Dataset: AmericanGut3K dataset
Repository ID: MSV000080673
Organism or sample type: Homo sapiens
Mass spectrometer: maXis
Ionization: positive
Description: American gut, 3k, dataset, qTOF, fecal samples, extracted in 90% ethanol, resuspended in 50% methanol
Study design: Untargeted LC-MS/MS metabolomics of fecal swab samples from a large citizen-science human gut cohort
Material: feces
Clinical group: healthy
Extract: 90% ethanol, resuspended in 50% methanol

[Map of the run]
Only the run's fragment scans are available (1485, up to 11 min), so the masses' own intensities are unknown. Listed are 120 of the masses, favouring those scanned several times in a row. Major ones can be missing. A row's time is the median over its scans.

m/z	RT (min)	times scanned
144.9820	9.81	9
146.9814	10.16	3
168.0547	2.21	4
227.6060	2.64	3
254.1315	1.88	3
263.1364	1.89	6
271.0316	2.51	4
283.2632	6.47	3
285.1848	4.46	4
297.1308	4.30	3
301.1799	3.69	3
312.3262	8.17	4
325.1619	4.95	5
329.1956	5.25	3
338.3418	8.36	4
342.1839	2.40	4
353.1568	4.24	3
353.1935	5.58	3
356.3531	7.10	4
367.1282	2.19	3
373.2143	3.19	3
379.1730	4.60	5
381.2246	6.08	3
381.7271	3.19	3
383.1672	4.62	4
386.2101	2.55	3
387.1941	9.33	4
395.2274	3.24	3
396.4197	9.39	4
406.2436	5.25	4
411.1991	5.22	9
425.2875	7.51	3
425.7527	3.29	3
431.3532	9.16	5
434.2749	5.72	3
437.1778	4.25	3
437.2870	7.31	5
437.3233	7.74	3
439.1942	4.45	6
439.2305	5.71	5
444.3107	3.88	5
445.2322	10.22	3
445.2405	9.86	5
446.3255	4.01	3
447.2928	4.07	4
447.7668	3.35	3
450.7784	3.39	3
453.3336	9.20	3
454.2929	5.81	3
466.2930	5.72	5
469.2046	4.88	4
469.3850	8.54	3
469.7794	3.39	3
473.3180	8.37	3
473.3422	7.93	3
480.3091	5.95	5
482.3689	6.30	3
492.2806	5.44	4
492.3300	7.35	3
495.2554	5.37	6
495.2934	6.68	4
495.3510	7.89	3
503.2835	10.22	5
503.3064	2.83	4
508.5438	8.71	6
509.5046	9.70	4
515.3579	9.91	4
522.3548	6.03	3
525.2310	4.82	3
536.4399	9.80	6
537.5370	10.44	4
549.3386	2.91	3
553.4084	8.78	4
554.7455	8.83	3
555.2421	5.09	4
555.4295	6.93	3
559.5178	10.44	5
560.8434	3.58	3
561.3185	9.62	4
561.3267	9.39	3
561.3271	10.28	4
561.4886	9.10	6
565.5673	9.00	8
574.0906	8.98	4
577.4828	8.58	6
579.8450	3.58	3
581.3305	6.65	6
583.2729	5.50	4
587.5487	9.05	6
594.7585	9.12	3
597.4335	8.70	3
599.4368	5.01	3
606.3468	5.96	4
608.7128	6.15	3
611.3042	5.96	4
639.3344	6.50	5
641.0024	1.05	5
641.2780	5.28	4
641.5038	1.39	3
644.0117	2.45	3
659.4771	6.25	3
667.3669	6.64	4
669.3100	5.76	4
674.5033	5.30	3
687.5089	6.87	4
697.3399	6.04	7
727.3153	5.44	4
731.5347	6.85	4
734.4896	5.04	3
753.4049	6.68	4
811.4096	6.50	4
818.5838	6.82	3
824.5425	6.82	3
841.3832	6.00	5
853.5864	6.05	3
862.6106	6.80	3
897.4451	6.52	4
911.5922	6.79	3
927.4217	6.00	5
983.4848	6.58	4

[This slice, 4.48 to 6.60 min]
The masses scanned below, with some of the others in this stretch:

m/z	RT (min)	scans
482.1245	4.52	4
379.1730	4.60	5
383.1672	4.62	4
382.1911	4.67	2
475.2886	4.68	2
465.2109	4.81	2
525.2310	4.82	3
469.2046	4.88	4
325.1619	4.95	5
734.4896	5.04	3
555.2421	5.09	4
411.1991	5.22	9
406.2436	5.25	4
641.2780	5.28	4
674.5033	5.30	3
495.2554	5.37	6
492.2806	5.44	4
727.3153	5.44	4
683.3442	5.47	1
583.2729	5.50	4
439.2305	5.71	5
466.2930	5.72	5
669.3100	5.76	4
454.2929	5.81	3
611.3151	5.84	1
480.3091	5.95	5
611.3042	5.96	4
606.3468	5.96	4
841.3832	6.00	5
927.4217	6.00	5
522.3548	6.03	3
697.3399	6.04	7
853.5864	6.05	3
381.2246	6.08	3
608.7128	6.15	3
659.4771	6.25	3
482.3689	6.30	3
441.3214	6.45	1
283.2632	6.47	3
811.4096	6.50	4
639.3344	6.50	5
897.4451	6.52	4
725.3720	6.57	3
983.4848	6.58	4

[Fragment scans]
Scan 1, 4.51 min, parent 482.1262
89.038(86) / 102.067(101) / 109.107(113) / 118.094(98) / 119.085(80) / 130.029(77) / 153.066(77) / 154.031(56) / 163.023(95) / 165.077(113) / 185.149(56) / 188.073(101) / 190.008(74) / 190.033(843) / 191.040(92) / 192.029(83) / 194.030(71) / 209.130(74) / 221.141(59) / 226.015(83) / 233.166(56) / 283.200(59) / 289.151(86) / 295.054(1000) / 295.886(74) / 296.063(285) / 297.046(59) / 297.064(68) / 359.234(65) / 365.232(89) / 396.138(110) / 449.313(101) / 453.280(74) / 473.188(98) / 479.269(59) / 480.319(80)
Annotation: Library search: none. No confident formula. Fragments with one fitting formula: 119.085 C9H11+, 89.038 C7H5+.

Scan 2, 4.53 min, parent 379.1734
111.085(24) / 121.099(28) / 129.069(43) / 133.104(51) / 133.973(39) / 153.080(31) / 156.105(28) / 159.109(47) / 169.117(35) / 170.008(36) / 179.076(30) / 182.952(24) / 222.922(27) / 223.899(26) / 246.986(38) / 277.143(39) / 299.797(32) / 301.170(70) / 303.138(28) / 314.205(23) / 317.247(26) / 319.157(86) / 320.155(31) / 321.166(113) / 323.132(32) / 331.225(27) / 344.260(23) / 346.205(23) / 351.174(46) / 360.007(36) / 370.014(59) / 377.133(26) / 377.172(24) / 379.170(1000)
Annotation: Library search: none. No confident formula. Fragments with one fitting formula: 170.008 C6H4NO5+, 129.069 C10H9+.

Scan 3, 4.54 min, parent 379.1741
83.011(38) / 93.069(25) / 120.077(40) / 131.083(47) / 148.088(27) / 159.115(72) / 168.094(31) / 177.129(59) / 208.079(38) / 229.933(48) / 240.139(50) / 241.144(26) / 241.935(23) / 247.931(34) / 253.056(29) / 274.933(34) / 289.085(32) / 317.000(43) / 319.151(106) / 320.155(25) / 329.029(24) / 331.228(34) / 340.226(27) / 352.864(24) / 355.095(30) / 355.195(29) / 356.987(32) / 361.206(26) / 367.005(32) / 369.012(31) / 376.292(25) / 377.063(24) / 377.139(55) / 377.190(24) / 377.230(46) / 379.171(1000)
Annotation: Ion formula probably C18H28NaO7+. A better scan would help confirm this.

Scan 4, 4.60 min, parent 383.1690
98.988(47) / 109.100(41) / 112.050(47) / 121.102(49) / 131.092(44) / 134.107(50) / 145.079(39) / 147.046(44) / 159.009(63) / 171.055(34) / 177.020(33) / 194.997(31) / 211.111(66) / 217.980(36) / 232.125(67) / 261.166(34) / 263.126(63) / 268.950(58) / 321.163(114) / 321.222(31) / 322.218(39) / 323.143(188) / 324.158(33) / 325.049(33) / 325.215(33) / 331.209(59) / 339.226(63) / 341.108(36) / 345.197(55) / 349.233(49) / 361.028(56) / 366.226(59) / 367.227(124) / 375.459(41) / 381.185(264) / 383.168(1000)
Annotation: Ion formula probably C17H28NaO8+. A better scan would help confirm this.

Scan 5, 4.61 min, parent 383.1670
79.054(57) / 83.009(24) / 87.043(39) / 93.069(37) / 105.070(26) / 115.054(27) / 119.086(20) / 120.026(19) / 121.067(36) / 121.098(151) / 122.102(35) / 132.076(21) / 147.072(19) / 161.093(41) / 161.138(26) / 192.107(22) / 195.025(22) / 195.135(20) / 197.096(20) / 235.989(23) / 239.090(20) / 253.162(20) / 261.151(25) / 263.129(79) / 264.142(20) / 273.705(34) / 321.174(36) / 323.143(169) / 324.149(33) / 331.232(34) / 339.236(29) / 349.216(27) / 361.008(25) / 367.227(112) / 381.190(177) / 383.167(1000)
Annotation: Ion formula probably C17H28NaO8+.

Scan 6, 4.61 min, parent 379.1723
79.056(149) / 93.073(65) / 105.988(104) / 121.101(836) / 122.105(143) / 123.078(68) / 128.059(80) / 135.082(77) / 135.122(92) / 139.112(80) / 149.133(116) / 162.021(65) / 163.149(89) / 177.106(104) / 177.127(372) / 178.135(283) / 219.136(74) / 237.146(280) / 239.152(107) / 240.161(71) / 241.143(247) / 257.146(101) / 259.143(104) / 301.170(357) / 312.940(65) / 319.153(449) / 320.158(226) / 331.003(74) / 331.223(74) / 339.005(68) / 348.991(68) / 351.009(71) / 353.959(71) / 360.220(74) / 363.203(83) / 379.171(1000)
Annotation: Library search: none. No confident formula. Fragments with one fitting formula: 139.112 C9H15O+, 121.101 C9H13+.

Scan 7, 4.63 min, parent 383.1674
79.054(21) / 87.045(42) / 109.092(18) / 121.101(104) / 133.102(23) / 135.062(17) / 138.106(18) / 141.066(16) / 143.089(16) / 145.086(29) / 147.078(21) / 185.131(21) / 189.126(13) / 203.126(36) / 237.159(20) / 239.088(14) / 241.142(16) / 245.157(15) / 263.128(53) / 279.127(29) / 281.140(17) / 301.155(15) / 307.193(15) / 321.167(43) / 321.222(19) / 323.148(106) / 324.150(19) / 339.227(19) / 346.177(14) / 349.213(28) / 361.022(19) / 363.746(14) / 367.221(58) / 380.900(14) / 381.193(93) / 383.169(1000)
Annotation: Ion formula probably C17H28NaO8+.

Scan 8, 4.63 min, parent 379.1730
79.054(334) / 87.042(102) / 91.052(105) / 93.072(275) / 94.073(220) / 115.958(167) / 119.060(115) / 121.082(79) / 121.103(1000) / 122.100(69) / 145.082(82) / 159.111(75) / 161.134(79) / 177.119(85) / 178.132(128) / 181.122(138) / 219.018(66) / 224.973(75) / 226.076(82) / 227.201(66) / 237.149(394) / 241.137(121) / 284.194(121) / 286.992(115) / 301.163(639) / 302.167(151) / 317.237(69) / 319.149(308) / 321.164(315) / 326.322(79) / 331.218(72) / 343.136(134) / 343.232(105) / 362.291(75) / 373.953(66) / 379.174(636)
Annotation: Ion formula probably C20H27O7+. A better scan would help confirm this. Much of the strong signal is not assigned to this ion.

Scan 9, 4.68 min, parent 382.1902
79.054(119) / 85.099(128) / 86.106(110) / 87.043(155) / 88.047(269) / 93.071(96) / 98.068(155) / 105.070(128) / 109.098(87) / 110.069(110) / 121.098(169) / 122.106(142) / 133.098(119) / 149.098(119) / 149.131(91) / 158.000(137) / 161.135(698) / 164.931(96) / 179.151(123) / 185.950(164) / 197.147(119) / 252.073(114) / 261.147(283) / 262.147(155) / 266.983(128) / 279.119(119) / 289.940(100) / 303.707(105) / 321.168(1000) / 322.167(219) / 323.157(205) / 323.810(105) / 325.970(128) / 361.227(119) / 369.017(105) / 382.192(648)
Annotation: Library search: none. No confident formula. Losses from the precursor: C2H4O2 to 322.167. Fragments with one fitting formula: 105.070 C8H9+, 79.054 C6H7+.

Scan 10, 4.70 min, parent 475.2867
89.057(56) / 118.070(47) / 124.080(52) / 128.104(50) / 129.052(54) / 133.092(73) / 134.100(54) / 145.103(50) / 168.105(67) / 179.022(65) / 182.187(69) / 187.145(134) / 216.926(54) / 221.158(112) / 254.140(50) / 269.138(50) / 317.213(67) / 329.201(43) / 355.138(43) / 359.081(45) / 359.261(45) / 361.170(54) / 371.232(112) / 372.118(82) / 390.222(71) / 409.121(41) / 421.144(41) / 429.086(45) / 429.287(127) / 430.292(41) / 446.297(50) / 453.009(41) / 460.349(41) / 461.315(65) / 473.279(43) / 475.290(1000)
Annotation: Ion formula probably C28H43O4S+. A better scan would help confirm this.

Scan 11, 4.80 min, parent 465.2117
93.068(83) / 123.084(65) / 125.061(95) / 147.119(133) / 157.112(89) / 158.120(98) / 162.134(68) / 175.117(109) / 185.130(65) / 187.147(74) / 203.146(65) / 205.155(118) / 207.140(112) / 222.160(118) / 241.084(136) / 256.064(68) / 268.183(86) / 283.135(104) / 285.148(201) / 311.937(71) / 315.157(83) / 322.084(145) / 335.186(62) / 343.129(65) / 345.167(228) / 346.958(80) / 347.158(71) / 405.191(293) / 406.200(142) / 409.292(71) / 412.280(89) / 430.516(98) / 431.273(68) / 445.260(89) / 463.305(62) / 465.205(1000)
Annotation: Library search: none. No confident formula. Losses from the precursor: C2H4O2 to 405.191, C6H12O6 to 285.148.

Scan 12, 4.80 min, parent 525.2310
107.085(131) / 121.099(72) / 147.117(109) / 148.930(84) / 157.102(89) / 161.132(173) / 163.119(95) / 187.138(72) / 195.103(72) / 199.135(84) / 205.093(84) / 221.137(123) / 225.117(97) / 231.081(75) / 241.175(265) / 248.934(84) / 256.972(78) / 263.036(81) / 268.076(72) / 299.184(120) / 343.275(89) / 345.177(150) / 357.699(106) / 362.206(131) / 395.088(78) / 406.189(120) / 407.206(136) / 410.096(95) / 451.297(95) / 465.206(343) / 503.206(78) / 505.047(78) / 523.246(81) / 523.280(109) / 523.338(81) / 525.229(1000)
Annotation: Ion formula probably C24H38NaO11+.

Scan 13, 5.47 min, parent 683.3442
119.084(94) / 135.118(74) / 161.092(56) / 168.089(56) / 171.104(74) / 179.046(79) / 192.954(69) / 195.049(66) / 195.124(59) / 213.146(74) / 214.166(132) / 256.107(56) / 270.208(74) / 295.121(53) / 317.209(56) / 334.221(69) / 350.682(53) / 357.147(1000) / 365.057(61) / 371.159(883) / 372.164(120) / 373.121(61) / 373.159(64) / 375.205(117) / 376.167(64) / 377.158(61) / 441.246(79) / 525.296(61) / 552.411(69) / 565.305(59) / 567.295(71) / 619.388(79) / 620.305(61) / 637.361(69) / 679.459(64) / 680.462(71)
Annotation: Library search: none. No confident formula. Fragments with one fitting formula: 161.092 C6H13N2O3+, 119.084 C9H11+.

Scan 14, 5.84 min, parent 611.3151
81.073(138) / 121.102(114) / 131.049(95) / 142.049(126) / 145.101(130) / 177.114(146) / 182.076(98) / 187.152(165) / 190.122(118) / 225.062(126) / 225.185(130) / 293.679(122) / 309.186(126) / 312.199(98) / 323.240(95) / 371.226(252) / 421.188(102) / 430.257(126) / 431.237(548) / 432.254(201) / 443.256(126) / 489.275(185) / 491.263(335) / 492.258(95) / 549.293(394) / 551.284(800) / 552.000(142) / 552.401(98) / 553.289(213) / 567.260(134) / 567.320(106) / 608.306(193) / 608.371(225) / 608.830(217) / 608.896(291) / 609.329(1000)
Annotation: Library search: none. No confident formula. Fragments with one fitting formula: 145.101 C11H13+, 142.049 C6H8NO3+.

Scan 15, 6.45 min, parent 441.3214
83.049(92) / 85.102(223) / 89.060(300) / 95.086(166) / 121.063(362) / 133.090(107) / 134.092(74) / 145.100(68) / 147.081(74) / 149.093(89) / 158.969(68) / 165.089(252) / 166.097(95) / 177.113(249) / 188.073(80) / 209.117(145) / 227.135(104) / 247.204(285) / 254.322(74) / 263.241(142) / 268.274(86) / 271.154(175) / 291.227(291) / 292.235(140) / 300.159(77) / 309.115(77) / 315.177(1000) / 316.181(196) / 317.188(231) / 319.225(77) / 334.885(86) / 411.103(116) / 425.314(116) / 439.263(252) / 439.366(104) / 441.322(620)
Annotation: Ion formula probably C25H45O6+. Much of the strong signal is not assigned to this ion.

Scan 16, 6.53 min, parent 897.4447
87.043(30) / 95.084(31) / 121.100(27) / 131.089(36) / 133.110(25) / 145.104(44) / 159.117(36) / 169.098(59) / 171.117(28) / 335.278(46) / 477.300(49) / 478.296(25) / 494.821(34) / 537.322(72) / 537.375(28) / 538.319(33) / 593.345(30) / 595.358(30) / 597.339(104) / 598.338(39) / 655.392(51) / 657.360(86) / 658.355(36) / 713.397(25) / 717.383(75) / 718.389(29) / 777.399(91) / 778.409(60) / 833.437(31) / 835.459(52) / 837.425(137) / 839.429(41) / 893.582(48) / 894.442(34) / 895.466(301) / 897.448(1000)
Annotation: Ion formula probably C43H70NaO18+. This ion alone may not settle the call.

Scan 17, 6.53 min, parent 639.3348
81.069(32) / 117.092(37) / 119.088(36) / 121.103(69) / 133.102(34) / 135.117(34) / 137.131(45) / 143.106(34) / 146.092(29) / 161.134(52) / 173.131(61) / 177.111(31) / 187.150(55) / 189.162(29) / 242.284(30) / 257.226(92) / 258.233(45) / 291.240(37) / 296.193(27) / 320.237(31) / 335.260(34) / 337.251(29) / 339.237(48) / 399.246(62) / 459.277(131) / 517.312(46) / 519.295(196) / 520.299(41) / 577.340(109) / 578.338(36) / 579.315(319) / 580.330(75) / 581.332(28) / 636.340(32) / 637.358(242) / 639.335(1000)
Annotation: Ion formula probably C31H52NaO12+.
Structure candidates for C31H52O12 [M+Na]+, most likely first: CCCCCCCCCCCCCC(=O)OCC(O)CC1OC(COC(C)=O)C(OC(C)=O)C(OC(C)=O)C1OC(C)=O, p=0.07; COC1CCC(C)(OC(C)=O)C2OC(CC1(C)OC1OC(CO)C(O)C(O)C1O)C1C2C(C(C)C)CCC1(C)OC(C)=O (in silico), p=0.03; not listed, p=0.90

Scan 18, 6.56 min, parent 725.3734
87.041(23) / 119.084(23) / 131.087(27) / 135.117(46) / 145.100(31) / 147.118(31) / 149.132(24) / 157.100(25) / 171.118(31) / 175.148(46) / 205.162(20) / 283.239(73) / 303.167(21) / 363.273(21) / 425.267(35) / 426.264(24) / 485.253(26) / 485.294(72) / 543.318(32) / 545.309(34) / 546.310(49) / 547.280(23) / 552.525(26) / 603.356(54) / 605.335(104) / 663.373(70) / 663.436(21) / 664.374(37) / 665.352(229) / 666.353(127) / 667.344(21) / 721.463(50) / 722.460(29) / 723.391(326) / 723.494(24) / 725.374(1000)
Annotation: Ion formula probably C35H58NaO14+. A better scan would help confirm this.

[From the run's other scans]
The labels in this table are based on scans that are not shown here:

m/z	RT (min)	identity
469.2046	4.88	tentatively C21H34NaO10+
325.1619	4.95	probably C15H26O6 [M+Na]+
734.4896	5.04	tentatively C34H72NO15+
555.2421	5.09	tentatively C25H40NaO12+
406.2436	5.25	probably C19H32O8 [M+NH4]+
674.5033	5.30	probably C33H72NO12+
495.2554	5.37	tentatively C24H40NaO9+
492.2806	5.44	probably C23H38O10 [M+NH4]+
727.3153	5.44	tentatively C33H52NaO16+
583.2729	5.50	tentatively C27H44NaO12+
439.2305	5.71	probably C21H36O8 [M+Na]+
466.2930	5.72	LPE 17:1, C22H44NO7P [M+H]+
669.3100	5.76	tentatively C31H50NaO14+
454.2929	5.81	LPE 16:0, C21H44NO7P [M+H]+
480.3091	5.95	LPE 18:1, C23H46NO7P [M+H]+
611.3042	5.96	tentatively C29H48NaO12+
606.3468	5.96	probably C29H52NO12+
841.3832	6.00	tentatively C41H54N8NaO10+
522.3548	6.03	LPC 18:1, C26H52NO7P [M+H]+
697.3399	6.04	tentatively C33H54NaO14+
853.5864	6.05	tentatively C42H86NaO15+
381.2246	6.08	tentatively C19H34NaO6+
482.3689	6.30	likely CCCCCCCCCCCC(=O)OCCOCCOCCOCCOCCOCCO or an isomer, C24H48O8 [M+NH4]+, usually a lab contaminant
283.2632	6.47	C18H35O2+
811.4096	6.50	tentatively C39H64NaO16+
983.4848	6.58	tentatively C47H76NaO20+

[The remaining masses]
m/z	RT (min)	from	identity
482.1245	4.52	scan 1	unknown
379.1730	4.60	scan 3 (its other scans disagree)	tentatively C18H28NaO7+
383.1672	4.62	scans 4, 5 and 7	tentatively C17H28NaO8+
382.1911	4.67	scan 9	unknown
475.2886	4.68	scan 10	tentatively C28H43O4S+
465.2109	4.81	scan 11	unknown
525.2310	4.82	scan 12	tentatively C24H38NaO11+
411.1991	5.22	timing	probably [M+Na]+ of the molecule that gives 406.2436 (C19H32O8)
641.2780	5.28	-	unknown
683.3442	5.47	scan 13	unknown
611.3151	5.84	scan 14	unknown
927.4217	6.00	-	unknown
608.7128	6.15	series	likely a PEG-type polymer or detergent, in a series with steps of C2H4O
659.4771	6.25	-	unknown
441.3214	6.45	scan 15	tentatively C25H45O6+ (the spectrum may be mixed)
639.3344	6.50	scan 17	tentatively C31H52NaO12+
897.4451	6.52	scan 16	tentatively C43H70NaO18+
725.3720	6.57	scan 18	tentatively C35H58NaO14+

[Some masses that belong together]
- At 5.25 min, 2 masses probably come from one molecule, C19H32O8: 406.2436 [M+NH4]+ and 411.1991 [M+Na]+.